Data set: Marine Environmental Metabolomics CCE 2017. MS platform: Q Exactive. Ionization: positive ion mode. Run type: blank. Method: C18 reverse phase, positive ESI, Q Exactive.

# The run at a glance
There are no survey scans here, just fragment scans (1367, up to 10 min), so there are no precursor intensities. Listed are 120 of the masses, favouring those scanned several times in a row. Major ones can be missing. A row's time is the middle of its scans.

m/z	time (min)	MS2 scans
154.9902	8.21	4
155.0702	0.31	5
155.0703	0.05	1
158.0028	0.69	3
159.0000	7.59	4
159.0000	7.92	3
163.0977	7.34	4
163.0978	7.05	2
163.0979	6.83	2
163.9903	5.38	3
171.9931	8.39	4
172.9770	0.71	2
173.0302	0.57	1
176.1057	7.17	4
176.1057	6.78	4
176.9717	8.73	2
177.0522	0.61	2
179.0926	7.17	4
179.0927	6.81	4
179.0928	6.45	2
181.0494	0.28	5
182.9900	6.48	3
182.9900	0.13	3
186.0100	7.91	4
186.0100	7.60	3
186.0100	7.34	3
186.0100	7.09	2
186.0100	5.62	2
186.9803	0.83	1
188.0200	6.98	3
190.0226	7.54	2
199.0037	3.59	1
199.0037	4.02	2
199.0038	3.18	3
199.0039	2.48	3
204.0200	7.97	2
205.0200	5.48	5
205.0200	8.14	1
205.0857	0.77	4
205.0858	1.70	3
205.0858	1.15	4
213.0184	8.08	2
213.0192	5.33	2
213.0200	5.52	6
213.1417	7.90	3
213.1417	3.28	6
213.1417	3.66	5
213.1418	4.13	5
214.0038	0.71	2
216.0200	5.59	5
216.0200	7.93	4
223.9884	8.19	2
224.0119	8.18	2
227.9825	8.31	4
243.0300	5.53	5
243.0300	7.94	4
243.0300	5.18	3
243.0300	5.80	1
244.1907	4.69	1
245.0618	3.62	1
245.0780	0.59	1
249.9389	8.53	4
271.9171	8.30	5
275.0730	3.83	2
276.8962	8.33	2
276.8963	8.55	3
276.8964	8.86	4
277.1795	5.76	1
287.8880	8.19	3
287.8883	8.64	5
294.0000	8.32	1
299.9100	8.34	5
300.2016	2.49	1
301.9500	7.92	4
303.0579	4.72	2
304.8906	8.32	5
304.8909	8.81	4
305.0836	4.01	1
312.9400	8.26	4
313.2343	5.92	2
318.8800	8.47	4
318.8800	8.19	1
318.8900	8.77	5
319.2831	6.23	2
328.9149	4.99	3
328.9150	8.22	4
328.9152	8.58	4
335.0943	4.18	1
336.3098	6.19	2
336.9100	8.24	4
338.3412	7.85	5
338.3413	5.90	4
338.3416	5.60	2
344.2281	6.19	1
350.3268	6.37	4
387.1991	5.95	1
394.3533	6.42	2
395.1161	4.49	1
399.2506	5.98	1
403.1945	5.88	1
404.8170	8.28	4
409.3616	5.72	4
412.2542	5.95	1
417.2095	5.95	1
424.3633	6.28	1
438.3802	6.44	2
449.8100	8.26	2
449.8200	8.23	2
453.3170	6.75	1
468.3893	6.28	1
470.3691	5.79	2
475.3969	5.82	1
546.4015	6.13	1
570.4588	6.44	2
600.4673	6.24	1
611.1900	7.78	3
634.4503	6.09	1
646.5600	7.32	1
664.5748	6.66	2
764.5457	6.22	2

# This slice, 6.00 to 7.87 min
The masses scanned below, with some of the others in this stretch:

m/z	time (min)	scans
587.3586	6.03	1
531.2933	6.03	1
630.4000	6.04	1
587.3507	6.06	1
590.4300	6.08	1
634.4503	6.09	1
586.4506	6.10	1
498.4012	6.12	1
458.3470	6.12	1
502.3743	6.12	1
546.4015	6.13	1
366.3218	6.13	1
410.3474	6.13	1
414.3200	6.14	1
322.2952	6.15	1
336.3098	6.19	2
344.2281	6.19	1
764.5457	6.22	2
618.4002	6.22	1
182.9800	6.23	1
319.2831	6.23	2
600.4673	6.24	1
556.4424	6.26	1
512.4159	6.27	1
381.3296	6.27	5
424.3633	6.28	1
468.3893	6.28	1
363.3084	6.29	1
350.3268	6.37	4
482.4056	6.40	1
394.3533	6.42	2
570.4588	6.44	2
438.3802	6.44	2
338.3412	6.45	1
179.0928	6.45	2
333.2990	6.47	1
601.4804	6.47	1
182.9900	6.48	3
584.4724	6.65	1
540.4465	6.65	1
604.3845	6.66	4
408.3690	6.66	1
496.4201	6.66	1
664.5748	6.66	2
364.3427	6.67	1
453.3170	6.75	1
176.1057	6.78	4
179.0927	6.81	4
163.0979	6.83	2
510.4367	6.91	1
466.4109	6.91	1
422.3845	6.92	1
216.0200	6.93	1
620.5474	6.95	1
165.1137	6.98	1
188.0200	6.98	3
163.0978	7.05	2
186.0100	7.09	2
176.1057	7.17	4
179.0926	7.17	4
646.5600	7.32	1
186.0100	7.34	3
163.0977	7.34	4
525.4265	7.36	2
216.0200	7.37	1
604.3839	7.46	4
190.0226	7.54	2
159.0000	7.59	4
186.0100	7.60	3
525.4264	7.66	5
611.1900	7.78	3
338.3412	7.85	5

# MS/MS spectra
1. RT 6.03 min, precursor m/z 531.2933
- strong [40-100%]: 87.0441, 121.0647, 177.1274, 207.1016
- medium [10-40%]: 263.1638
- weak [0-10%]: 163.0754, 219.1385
[M+H]+ of C30H42O8, probably Cc1cc(CCC(=O)OCCOCCOCCOC(=O)CCc2cc(C)c(O)c(C(C)(C)C)c2)ccc1O. Class: Benzene and substituted derivatives.
Chance of each structure for C30H42O8 [M+H]+: Cc1cc(CCC(=O)OCCOCCOCCOC(=O)CCc2cc(C)c(O)c(C(C)(C)C)c2)ccc1O: 72%; something else: 28%
Annotated peaks: 263.1638 = C16H23O3+ (*CCOC(=O)CCc1cc(C)c(O)c(C(C)(C)C)c1); 219.1385 = C14H19O2+ (*C(=O)CCc1cc(C)c(O)c(C(C)(C)C)c1); 207.1016 = C12H15O3+ (*CCOC(=O)CCc1ccc(O)c(C)c1); 177.1274 = C12H17O+ (*Cc1cc(C)c(O)c(C(C)(C)C)c1); 163.0754 = C10H11O2+ (*C(=O)CCc1ccc(O)c(C)c1); 121.0647 = C8H9O+ (*Cc1ccc(O)c(C)c1); 87.0441 = C4H7O2+

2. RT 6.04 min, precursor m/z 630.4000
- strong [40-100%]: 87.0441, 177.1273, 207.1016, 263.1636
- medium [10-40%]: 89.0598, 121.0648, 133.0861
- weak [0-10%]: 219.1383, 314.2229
Best ion formula, uncertain: C36H56NO8+.
Annotated peaks: 263.1636 = C16H23O3+; 219.1383 = C14H19O2+; 207.1016 = C12H15O3+; 177.1273 = C12H17O+; 121.0648 = C8H9O+; 87.0441 = C4H7O2+

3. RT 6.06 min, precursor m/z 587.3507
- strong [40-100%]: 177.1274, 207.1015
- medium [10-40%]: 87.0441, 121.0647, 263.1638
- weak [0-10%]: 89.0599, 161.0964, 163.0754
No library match. Formula candidates: C41H47O3+, score 0.41; C34H52O6P+, score 0.20.

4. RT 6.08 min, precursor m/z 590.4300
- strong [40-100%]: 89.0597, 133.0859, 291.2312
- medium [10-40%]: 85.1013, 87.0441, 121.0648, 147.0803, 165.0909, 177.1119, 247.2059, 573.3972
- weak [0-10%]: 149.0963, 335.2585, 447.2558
[M+NH4]+ of C31H56O9; a weak lead is CCCCCCCCCc1ccc(OCCOCCOCCOCCOCCOCCOCCOCCO)cc1 or something close to it. Class: Phenol ethers.
Chance of each structure for C31H56O9 [M+NH4]+: CCCCCCCCCc1ccc(OCCOCCOCCOCCOCCOCCOCCOCCO)cc1: 30%; CCCCCCC(C)(C)c1ccc(OCCOCCOCCOCCOCCOCCOCCOCCO)cc1: 20%; something else: 50%
Annotated peaks: 573.3972 = C31H57O9+ (loss of NH3); 291.2312 = C19H31O2+; 247.2059 = C17H27O+; 165.0909 = C10H13O2+; 149.0963 = C10H13O+; 147.0803 = C10H11O+; 121.0648 = C8H9O+; 87.0441 = C4H7O2+; 85.1013 = C6H13+

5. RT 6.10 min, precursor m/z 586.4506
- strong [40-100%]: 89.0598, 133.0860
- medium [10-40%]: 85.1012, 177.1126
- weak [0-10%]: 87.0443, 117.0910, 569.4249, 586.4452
Likely CCCCCCCCCCCOCCOCCOCCOCCOCCOCCOCCOCCOCCO or a close isomer (C29H60O10, [M+NH4]+). Class: Organooxygen compounds.
Annotated peaks: 569.4249 = C29H61O10+ (loss of NH3); 177.1126 = C8H17O4+; 133.0860 = C6H13O3+; 117.0910 = C6H13O2+; 89.0598 = C4H9O2+; 87.0443 = C4H7O2+; 85.1012 = C6H13+

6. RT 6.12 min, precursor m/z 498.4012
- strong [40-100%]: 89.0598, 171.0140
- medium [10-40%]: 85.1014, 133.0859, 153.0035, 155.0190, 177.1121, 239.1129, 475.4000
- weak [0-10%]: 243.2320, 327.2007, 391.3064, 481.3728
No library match. No formula scored well.

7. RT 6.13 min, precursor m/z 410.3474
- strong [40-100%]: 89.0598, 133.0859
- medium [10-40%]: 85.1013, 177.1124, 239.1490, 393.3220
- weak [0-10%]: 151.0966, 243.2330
[M+NH4]+ of C21H44O6; a weak lead is 2-[2-[2-[2-(2-undecoxyethoxy)ethoxy]ethoxy]ethoxy]ethanol, CCCCCCCCCCCOCCOCCOCCOCCOCCO or something close to it. Class: Organooxygen compounds.
Annotated peaks: 393.3220 = C21H45O6+ (loss of NH3); 239.1490 = C10H23O6+; 151.0966 = C6H15O4+; 85.1013 = C6H13+

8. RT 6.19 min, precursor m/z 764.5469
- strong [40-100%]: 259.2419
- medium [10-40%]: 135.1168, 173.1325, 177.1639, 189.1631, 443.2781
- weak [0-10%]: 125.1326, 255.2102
Best ion formula, uncertain: C47H74NO7+.
Annotated peaks: 443.2781 = C27H39O5+; 259.2419 = C19H31+; 255.2102 = C19H27+; 189.1631 = C14H21+; 177.1639 = C13H21+; 173.1325 = C13H17+; 135.1168 = C10H15+; 125.1326 = C9H17+

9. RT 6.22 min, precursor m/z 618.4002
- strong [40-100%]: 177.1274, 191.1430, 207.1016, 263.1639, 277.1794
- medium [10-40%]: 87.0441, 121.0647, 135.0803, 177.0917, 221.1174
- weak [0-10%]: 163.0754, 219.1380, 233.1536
C35H56NO8+; most likely C35H52O8 as [M+NH4]+. No structure assigned. Class: Benzene and substituted derivatives.
Chance of each structure for C35H52O8 [M+NH4]+: COc1c(C)cc(CCC(=O)OCCOCCOCCOC(=O)CCc2cc(C)c(O)c(C(C)(C)C)c2)cc1C(C)(C)C: 6%; CCC(C)(C)c1cc(CCC(=O)OCCOCCOCCOC(=O)CCc2cc(C)c(O)c(C(C)(C)C)c2)cc(C)c1O (in silico): 5%; Cc1cc(CCC(=O)OCCOCCOCCOC(=O)CCc2cc(C(C)(C)C)c(O)c(C)c2C)cc(C(C)(C)C)c1O (in silico): 3%; something else: 86%
Annotated peaks: 277.1794 = C17H25O3+; 263.1639 = C16H23O3+; 233.1536 = C15H21O2+; 221.1174 = C13H17O3+; 219.1380 = C14H19O2+; 207.1016 = C12H15O3+; 191.1430 = C13H19O+; 177.1274 = C12H17O+; 177.0917 = C11H13O2+; 163.0754 = C10H11O2+; 135.0803 = C9H11O+; 121.0647 = C8H9O+; 87.0441 = C4H7O2+

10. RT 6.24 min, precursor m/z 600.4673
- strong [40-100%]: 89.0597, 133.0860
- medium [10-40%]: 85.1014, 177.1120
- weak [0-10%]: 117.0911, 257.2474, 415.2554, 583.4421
[M+NH4]+ of C30H62O10; a weak lead is CCCCCCCCCCOCC(C)OCC(C)OCCOCCOCCOCCOCCOCCOCCO or something close to it. Class: Organooxygen compounds.
Annotated peaks: 583.4421 = C30H63O10+ (loss of NH3); 415.2554 = C18H39O10+; 257.2474 = C16H33O2+; 177.1120 = C8H17O4+; 133.0860 = C6H13O3+; 117.0911 = C6H13O2+; 89.0597 = C4H9O2+; 85.1014 = C6H13+

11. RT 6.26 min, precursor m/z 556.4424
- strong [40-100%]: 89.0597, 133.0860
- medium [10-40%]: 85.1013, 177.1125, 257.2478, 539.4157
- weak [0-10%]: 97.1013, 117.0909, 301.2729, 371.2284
[M+NH4]+ of C28H58O9; a weak lead is Octaethylene glycol monododecyl ether, CCCCCCCCCCCCOCCOCCOCCOCCOCCOCCOCCOCCO or something close to it. Class: Organooxygen compounds.
Annotated peaks: 539.4157 = C28H59O9+ (loss of NH3); 371.2284 = C16H35O9+; 301.2729 = C18H37O3+; 257.2478 = C16H33O2+; 177.1125 = C8H17O4+; 133.0860 = C6H13O3+; 117.0909 = C6H13O2+; 97.1013 = C7H13+; 89.0597 = C4H9O2+; 85.1013 = C6H13+

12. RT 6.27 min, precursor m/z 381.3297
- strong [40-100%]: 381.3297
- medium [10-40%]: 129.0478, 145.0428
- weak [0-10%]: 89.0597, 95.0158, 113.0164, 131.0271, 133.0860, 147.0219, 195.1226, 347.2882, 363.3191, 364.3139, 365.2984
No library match. No formula scored well. Losses from the precursor: H2O to 363.3191.

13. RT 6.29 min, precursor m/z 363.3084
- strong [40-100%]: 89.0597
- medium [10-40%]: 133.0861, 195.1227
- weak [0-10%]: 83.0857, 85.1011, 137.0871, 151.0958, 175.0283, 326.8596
[M+H]+ of C20H42O5; a weak lead is 3,6,9,12-Tetraoxatetracosan-1-ol, CCCCCCCCCCCCOCCOCCOCCOCCO or something close to it. Class: Organooxygen compounds.
Chance of each structure for C20H42O5 [M+H]+: 3,6,9,12-Tetraoxatetracosan-1-ol, CCCCCCCCCCCCOCCOCCOCCOCCO: 29%; 2-[2-[2-[2-(3-methylundecoxy)ethoxy]ethoxy]ethoxy]ethanol, CCCCCCCCC(C)CCOCCOCCOCCOCCO: 3%; something else: 68%
Annotated peaks: 195.1227 = C8H19O5+; 151.0958 = C6H15O4+; 85.1011 = C6H13+; 83.0857 = C6H11+

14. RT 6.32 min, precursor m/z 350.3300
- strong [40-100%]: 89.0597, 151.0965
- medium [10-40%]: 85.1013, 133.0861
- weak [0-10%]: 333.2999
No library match. No formula scored well.

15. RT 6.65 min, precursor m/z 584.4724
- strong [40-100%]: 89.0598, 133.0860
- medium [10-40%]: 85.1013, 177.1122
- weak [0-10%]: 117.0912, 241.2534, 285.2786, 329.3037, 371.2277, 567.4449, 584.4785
[M+NH4]+ of C30H62O9; a weak lead is CCCCCCCCCCCCCCOCCOCCOCCOCCOCCOCCOCCOCCO or something close to it. Class: Organooxygen compounds.
Annotated peaks: 584.4785 = precursor; 567.4449 = C30H63O9+ (loss of NH3); 371.2277 = C16H35O9+; 285.2786 = C18H37O2+; 241.2534 = C16H33O+; 177.1122 = C8H17O4+; 133.0860 = C6H13O3+; 117.0912 = C6H13O2+; 89.0598 = C4H9O2+; 85.1013 = C6H13+

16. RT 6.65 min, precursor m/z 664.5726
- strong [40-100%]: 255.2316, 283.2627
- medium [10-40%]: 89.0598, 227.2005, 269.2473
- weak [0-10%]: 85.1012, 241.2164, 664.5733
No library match. Formula candidates: C37H78NO8+, score 0.87. If C37H78NO8+: assigned product ions: 283.2627 C18H35O2+, 269.2473 C17H33O2+, 255.2316 C16H31O2+, 241.2164 C15H29O2+, 227.2005 C14H27O2+, 85.1012 C6H13+.

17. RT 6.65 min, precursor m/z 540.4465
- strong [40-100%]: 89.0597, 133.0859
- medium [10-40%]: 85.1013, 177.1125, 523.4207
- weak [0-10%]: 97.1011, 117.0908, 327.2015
[M+NH4]+ of C28H58O8; a weak lead is CCCCCCCCCCCCCCOCCOCCOCCOCCOCCOCCOCCO or something close to it. Class: Organooxygen compounds.
Annotated peaks: 523.4207 = C28H59O8+ (loss of NH3); 327.2015 = C14H31O8+; 117.0908 = C6H13O2+; 97.1011 = C7H13+; 85.1013 = C6H13+

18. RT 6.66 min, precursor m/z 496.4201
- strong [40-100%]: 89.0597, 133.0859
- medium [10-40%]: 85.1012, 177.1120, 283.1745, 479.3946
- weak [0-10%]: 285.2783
[M+NH4]+ of C26H54O7; a weak lead is 3,6,9,12,15,18-Hexaoxadotriacontan-1-ol, CCCCCCCCCCCCCCOCCOCCOCCOCCOCCOCCO or something close to it. Class: Organooxygen compounds.
Annotated peaks: 479.3946 = C26H55O7+ (loss of NH3); 283.1745 = C12H27O7+; 85.1012 = C6H13+

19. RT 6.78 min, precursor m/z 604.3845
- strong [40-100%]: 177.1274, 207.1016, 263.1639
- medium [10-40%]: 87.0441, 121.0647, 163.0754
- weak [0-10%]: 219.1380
[M+NH4]+ of C34H50O8, probably Cc1cc(CCC(=O)OCCOCCOCCOC(=O)CCc2cc(C)c(O)c(C(C)(C)C)c2)cc(C(C)(C)C)c1O. Class: Benzene and substituted derivatives.
Chance of each structure for C34H50O8 [M+NH4]+: Cc1cc(CCC(=O)OCCOCCOCCOC(=O)CCc2cc(C)c(O)c(C(C)(C)C)c2)cc(C(C)(C)C)c1O: 85%; something else: 15%
Annotated peaks: 263.1639 = C16H23O3+ (*CCOC(=O)CCc1cc(C)c(O)c(C(C)(C)C)c1); 219.1380 = C14H19O2+ (*C(=O)CCc1cc(C)c(O)c(C(C)(C)C)c1); 207.1016 = C12H15O3+; 177.1274 = C12H17O+ (*Cc1cc(C)c(O)c(C(C)(C)C)c1); 163.0754 = C10H11O2+; 121.0647 = C8H9O+; 87.0441 = C4H7O2+

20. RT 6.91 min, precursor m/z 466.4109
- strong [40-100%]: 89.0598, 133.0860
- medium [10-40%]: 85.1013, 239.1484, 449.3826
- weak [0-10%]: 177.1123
[M+NH4]+ of C25H52O6; a weak lead is CCCCCCCCCCCCCCCOCCOCCOCCOCCOCCO or something close to it. Class: Organooxygen compounds.
Annotated peaks: 449.3826 = C25H53O6+ (loss of NH3); 239.1484 = C10H23O6+; 85.1013 = C6H13+

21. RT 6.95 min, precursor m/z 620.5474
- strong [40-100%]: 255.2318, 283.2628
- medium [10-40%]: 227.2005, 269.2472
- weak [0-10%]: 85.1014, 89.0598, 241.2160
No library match. Formula candidates: C35H74NO7+, score 0.43.

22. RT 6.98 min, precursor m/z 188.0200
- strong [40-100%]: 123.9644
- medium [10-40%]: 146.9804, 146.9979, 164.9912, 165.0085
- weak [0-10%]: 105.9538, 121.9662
Likely inorganic or metal-containing ion.

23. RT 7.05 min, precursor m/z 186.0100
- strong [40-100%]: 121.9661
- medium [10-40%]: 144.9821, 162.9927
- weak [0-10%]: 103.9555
Likely inorganic or metal-containing ion.

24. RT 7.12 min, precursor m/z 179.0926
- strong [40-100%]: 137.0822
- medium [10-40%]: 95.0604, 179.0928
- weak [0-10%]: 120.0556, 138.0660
C8H11N4O+; most likely C8H10N4O as [M+H]+. No structure assigned.
Annotated peaks: 179.0928 = precursor; 138.0660 = C6H8N3O+ (loss of C2H3N); 137.0822 = C6H9N4+ (loss of C2H2O); 120.0556 = C6H6N3+ (loss of C2H5NO); 95.0604 = C5H7N2+ (loss of C3H4N2O)

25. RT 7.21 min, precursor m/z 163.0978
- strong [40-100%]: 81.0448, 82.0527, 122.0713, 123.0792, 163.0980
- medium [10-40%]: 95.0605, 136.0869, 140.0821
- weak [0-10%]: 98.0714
Composition C8H11N4+; not identified further.
Annotated peaks: 163.0980 = precursor; 136.0869 = C7H10N3+ (loss of HCN); 123.0792 = C6H9N3+•; 122.0713 = C6H8N3+ (loss of C2H3N); 98.0714 = C4H8N3+ (loss of C4H3N); 95.0605 = C5H7N2+ (loss of C3H4N2); 81.0448 = C4H5N2+ (loss of C4H6N2)

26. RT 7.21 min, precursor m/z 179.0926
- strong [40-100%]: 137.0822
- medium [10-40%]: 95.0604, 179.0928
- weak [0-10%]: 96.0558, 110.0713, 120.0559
Composition C8H11N4O+; not identified further.
Annotated peaks: 179.0928 = precursor; 137.0822 = C6H9N4+ (loss of C2H2O); 120.0559 = C6H6N3+ (loss of C2H5NO); 110.0713 = C5H8N3+ (loss of C3H3NO); 96.0558 = C4H6N3+ (loss of C4H5NO); 95.0604 = C5H7N2+ (loss of C3H4N2O)

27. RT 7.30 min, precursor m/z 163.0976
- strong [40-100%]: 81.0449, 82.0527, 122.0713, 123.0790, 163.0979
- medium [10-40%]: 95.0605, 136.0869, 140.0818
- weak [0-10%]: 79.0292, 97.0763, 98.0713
Composition C8H11N4+; not identified further.
Annotated peaks: 163.0979 = precursor; 136.0869 = C7H10N3+ (loss of HCN); 123.0790 = C6H9N3+•; 122.0713 = C6H8N3+ (loss of C2H3N); 98.0713 = C4H8N3+ (loss of C4H3N); 97.0763 = C5H9N2+ (loss of C3H2N2); 95.0605 = C5H7N2+ (loss of C3H4N2); 81.0449 = C4H5N2+ (loss of C4H6N2); 79.0292 = C4H3N2+ (loss of C4H8N2)

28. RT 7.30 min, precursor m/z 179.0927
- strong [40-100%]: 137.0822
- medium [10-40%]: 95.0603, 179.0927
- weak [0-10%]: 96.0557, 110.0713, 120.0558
Composition C8H11N4O+; not identified further.
Annotated peaks: 179.0927 = precursor; 137.0822 = C6H9N4+ (loss of C2H2O); 120.0558 = C6H6N3+ (loss of C2H5NO); 110.0713 = C5H8N3+ (loss of C3H3NO); 96.0557 = C4H6N3+ (loss of C4H5NO); 95.0603 = C5H7N2+ (loss of C3H4N2O)

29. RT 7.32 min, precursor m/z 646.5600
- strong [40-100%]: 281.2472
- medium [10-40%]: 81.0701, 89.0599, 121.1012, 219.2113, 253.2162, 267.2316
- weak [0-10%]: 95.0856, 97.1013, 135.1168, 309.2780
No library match. Formula candidates: C37H76NO7+, score 0.64. The first would be C37H72O7 as [M+NH4]+. If C37H76NO7+: fragments: 309.2780 C20H37O2+, 281.2472 C18H33O2+, 267.2316 C17H31O2+, 253.2162 C16H29O2+, 219.2113 C16H27+, 135.1168 C10H15+, 121.1012 C9H13+, 97.1013 C7H13+, 95.0856 C7H11+, 81.0701 C6H9+.

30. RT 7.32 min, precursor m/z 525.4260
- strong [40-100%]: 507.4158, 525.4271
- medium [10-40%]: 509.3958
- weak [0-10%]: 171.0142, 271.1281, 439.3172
C30H57N2O5+ fits the precursor's mass; [M+H]+ of C30H56N2O5. Structure not assigned.
Annotated peaks: 525.4271 = precursor; 509.3958 = C29H53N2O5+ (loss of CH4); 507.4158 = C30H55N2O4+ (loss of H2O); 439.3172 = C24H43N2O5+ (loss of C6H14); 271.1281 = C12H19N2O5+

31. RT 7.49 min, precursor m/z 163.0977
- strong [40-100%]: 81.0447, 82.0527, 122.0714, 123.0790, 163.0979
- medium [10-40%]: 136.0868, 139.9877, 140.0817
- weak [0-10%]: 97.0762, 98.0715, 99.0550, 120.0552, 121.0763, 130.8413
Composition C8H11N4+; not identified further.
Annotated peaks: 163.0979 = precursor; 136.0868 = C7H10N3+ (loss of HCN); 123.0790 = C6H9N3+•; 122.0714 = C6H8N3+ (loss of C2H3N); 121.0763 = C7H9N2+ (loss of CH2N2); 120.0552 = C6H6N3+ (loss of C2H5N); 98.0715 = C4H8N3+ (loss of C4H3N); 97.0762 = C5H9N2+ (loss of C3H2N2); 81.0447 = C4H5N2+ (loss of C4H6N2)

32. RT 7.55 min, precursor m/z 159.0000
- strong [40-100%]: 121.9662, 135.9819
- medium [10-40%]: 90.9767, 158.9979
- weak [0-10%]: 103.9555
Likely inorganic or metal-containing ion.

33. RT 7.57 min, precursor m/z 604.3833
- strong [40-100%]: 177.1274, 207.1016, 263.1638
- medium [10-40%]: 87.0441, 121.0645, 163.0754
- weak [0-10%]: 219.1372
[M+NH4]+ of C34H50O8, probably Cc1cc(CCC(=O)OCCOCCOCCOC(=O)CCc2cc(C)c(O)c(C(C)(C)C)c2)cc(C(C)(C)C)c1O. Class: Benzene and substituted derivatives.
Chance of each structure for C34H50O8 [M+NH4]+: Cc1cc(CCC(=O)OCCOCCOCCOC(=O)CCc2cc(C)c(O)c(C(C)(C)C)c2)cc(C(C)(C)C)c1O: 85%; something else: 15%
Annotated peaks: 263.1638 = C16H23O3+ (*CCOC(=O)CCc1cc(C)c(O)c(C(C)(C)C)c1); 219.1372 = C14H19O2+ (*C(=O)CCc1cc(C)c(O)c(C(C)(C)C)c1); 207.1016 = C12H15O3+; 177.1274 = C12H17O+ (*Cc1cc(C)c(O)c(C(C)(C)C)c1); 163.0754 = C10H11O2+; 121.0645 = C8H9O+; 87.0441 = C4H7O2+

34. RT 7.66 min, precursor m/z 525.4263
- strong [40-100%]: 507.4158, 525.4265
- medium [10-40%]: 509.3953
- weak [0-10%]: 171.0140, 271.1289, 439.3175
Best formula C30H56N2O5 as [M+H]+; not identified further.
Annotated peaks: 525.4265 = precursor; 509.3953 = C29H53N2O5+ (loss of CH4); 507.4158 = C30H55N2O4+ (loss of H2O); 439.3175 = C24H43N2O5+ (loss of C6H14); 271.1289 = C12H19N2O5+

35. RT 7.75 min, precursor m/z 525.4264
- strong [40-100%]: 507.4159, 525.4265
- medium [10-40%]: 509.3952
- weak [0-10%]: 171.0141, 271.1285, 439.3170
Formula C30H56N2O5 ([M+H]+), rings plus double bonds: 4. No structure assigned.
Annotated peaks: 525.4265 = precursor; 509.3952 = C29H53N2O5+ (loss of CH4); 507.4159 = C30H55N2O4+ (loss of H2O); 439.3170 = C24H43N2O5+ (loss of C6H14); 271.1285 = C12H19N2O5+

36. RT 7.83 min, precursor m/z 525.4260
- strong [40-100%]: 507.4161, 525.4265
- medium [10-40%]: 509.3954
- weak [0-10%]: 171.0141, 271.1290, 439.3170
Ion C30H57N2O5+; neutral C30H56N2O5, RDBE 4; structure open.
Annotated peaks: 525.4265 = precursor; 509.3954 = C29H53N2O5+ (loss of CH4); 507.4161 = C30H55N2O4+ (loss of H2O); 439.3170 = C24H43N2O5+ (loss of C6H14); 271.1290 = C12H19N2O5+

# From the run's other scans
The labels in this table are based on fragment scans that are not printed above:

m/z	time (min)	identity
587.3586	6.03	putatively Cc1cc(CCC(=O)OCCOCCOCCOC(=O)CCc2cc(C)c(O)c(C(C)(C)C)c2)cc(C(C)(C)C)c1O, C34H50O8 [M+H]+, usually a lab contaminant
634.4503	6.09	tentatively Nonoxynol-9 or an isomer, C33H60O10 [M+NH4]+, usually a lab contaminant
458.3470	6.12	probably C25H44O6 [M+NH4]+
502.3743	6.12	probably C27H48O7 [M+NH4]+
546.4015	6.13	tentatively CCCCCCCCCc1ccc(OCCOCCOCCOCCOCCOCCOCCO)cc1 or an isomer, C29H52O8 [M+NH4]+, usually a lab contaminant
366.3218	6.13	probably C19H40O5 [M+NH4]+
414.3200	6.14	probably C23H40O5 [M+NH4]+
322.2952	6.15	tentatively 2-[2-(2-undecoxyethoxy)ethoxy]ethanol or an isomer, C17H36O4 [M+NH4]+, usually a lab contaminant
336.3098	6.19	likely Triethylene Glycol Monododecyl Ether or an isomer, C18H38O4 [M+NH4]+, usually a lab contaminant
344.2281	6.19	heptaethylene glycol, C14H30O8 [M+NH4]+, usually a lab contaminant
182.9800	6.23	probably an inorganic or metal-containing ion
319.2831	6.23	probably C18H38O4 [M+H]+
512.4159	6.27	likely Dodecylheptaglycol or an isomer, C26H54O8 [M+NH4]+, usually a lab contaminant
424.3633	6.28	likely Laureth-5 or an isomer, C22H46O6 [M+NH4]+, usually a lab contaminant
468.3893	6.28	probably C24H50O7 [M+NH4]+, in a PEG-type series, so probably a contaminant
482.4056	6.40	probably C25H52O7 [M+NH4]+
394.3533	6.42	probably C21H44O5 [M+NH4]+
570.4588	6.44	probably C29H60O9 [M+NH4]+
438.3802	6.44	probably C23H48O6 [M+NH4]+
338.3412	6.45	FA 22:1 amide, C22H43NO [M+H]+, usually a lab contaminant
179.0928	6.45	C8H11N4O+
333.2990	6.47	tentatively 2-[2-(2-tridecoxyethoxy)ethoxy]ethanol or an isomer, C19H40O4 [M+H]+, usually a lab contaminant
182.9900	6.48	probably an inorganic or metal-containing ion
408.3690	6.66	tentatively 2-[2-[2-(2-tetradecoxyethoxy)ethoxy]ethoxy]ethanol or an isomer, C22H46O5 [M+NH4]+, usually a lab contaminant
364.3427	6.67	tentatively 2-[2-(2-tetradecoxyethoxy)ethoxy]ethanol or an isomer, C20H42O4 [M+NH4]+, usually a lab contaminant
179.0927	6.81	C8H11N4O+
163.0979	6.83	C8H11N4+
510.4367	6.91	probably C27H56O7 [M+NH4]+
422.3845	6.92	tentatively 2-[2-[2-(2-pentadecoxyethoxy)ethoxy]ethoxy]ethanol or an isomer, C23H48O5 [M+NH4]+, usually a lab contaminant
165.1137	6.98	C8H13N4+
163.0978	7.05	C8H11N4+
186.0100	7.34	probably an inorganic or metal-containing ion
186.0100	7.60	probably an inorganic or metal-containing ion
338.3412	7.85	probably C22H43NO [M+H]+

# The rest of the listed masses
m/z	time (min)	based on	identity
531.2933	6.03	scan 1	likely Cc1cc(CCC(=O)OCCOCCOCCOC(=O)CCc2cc(C)c(O)c(C(C)(C)C)c2)ccc1O, C30H42O8 [M+H]+, usually a lab contaminant
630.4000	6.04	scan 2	tentatively C36H56NO8+
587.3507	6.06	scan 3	not assigned
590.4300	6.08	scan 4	tentatively CCCCCCCCCc1ccc(OCCOCCOCCOCCOCCOCCOCCOCCO)cc1 or an isomer, C31H56O9 [M+NH4]+, usually a lab contaminant
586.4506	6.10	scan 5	likely CCCCCCCCCCCOCCOCCOCCOCCOCCOCCOCCOCCOCCO or an isomer, C29H60O10 [M+NH4]+, usually a lab contaminant
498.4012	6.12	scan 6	not assigned
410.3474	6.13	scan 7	tentatively 2-[2-[2-[2-(2-undecoxyethoxy)ethoxy]ethoxy]ethoxy]ethanol or an isomer, C21H44O6 [M+NH4]+, usually a lab contaminant
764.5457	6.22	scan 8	tentatively C47H74NO7+
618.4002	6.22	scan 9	probably C35H52O8 [M+NH4]+
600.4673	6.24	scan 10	tentatively CCCCCCCCCCOCC(C)OCC(C)OCCOCCOCCOCCOCCOCCOCCO or an isomer, C30H62O10 [M+NH4]+, usually a lab contaminant
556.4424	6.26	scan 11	tentatively Octaethylene glycol monododecyl ether or an isomer, C28H58O9 [M+NH4]+, usually a lab contaminant
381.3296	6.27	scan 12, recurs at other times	not assigned (perhaps background, or a peak's tail)
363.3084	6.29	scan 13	tentatively 3,6,9,12-Tetraoxatetracosan-1-ol or an isomer, C20H42O5 [M+H]+, usually a lab contaminant
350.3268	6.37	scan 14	not assigned
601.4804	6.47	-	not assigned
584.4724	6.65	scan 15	tentatively CCCCCCCCCCCCCCOCCOCCOCCOCCOCCOCCOCCOCCO or an isomer, C30H62O9 [M+NH4]+, usually a lab contaminant
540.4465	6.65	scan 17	tentatively CCCCCCCCCCCCCCOCCOCCOCCOCCOCCOCCOCCO or an isomer, C28H58O8 [M+NH4]+, usually a lab contaminant
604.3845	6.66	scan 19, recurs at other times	likely Cc1cc(CCC(=O)OCCOCCOCCOC(=O)CCc2cc(C)c(O)c(C(C)(C)C)c2)cc(C(C)(C)C)c1O, C34H50O8 [M+NH4]+, usually a lab contaminant (perhaps background, or a peak's tail)
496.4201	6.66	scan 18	tentatively 3,6,9,12,15,18-Hexaoxadotriacontan-1-ol or an isomer, C26H54O7 [M+NH4]+, usually a lab contaminant
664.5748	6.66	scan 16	not assigned
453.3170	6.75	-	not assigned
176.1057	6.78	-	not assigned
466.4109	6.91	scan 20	tentatively CCCCCCCCCCCCCCCOCCOCCOCCOCCOCCO or an isomer, C25H52O6 [M+NH4]+, usually a lab contaminant
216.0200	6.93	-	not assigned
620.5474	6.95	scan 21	not assigned
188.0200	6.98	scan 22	probably an inorganic or metal-containing ion
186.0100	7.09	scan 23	probably an inorganic or metal-containing ion
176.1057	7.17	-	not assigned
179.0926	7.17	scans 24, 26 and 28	probably C8H10N4O [M+H]+
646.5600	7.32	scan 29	not assigned
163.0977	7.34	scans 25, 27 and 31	C8H11N4+
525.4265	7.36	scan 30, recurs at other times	probably C30H56N2O5 [M+H]+ (perhaps background, or a peak's tail)
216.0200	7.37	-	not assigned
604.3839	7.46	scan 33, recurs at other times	likely Cc1cc(CCC(=O)OCCOCCOCCOC(=O)CCc2cc(C)c(O)c(C(C)(C)C)c2)cc(C(C)(C)C)c1O, C34H50O8 [M+NH4]+, usually a lab contaminant (perhaps background, or a peak's tail)
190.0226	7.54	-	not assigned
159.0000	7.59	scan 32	probably an inorganic or metal-containing ion
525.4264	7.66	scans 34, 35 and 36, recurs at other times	probably C30H56N2O5 [M+H]+ (perhaps background, or a peak's tail)
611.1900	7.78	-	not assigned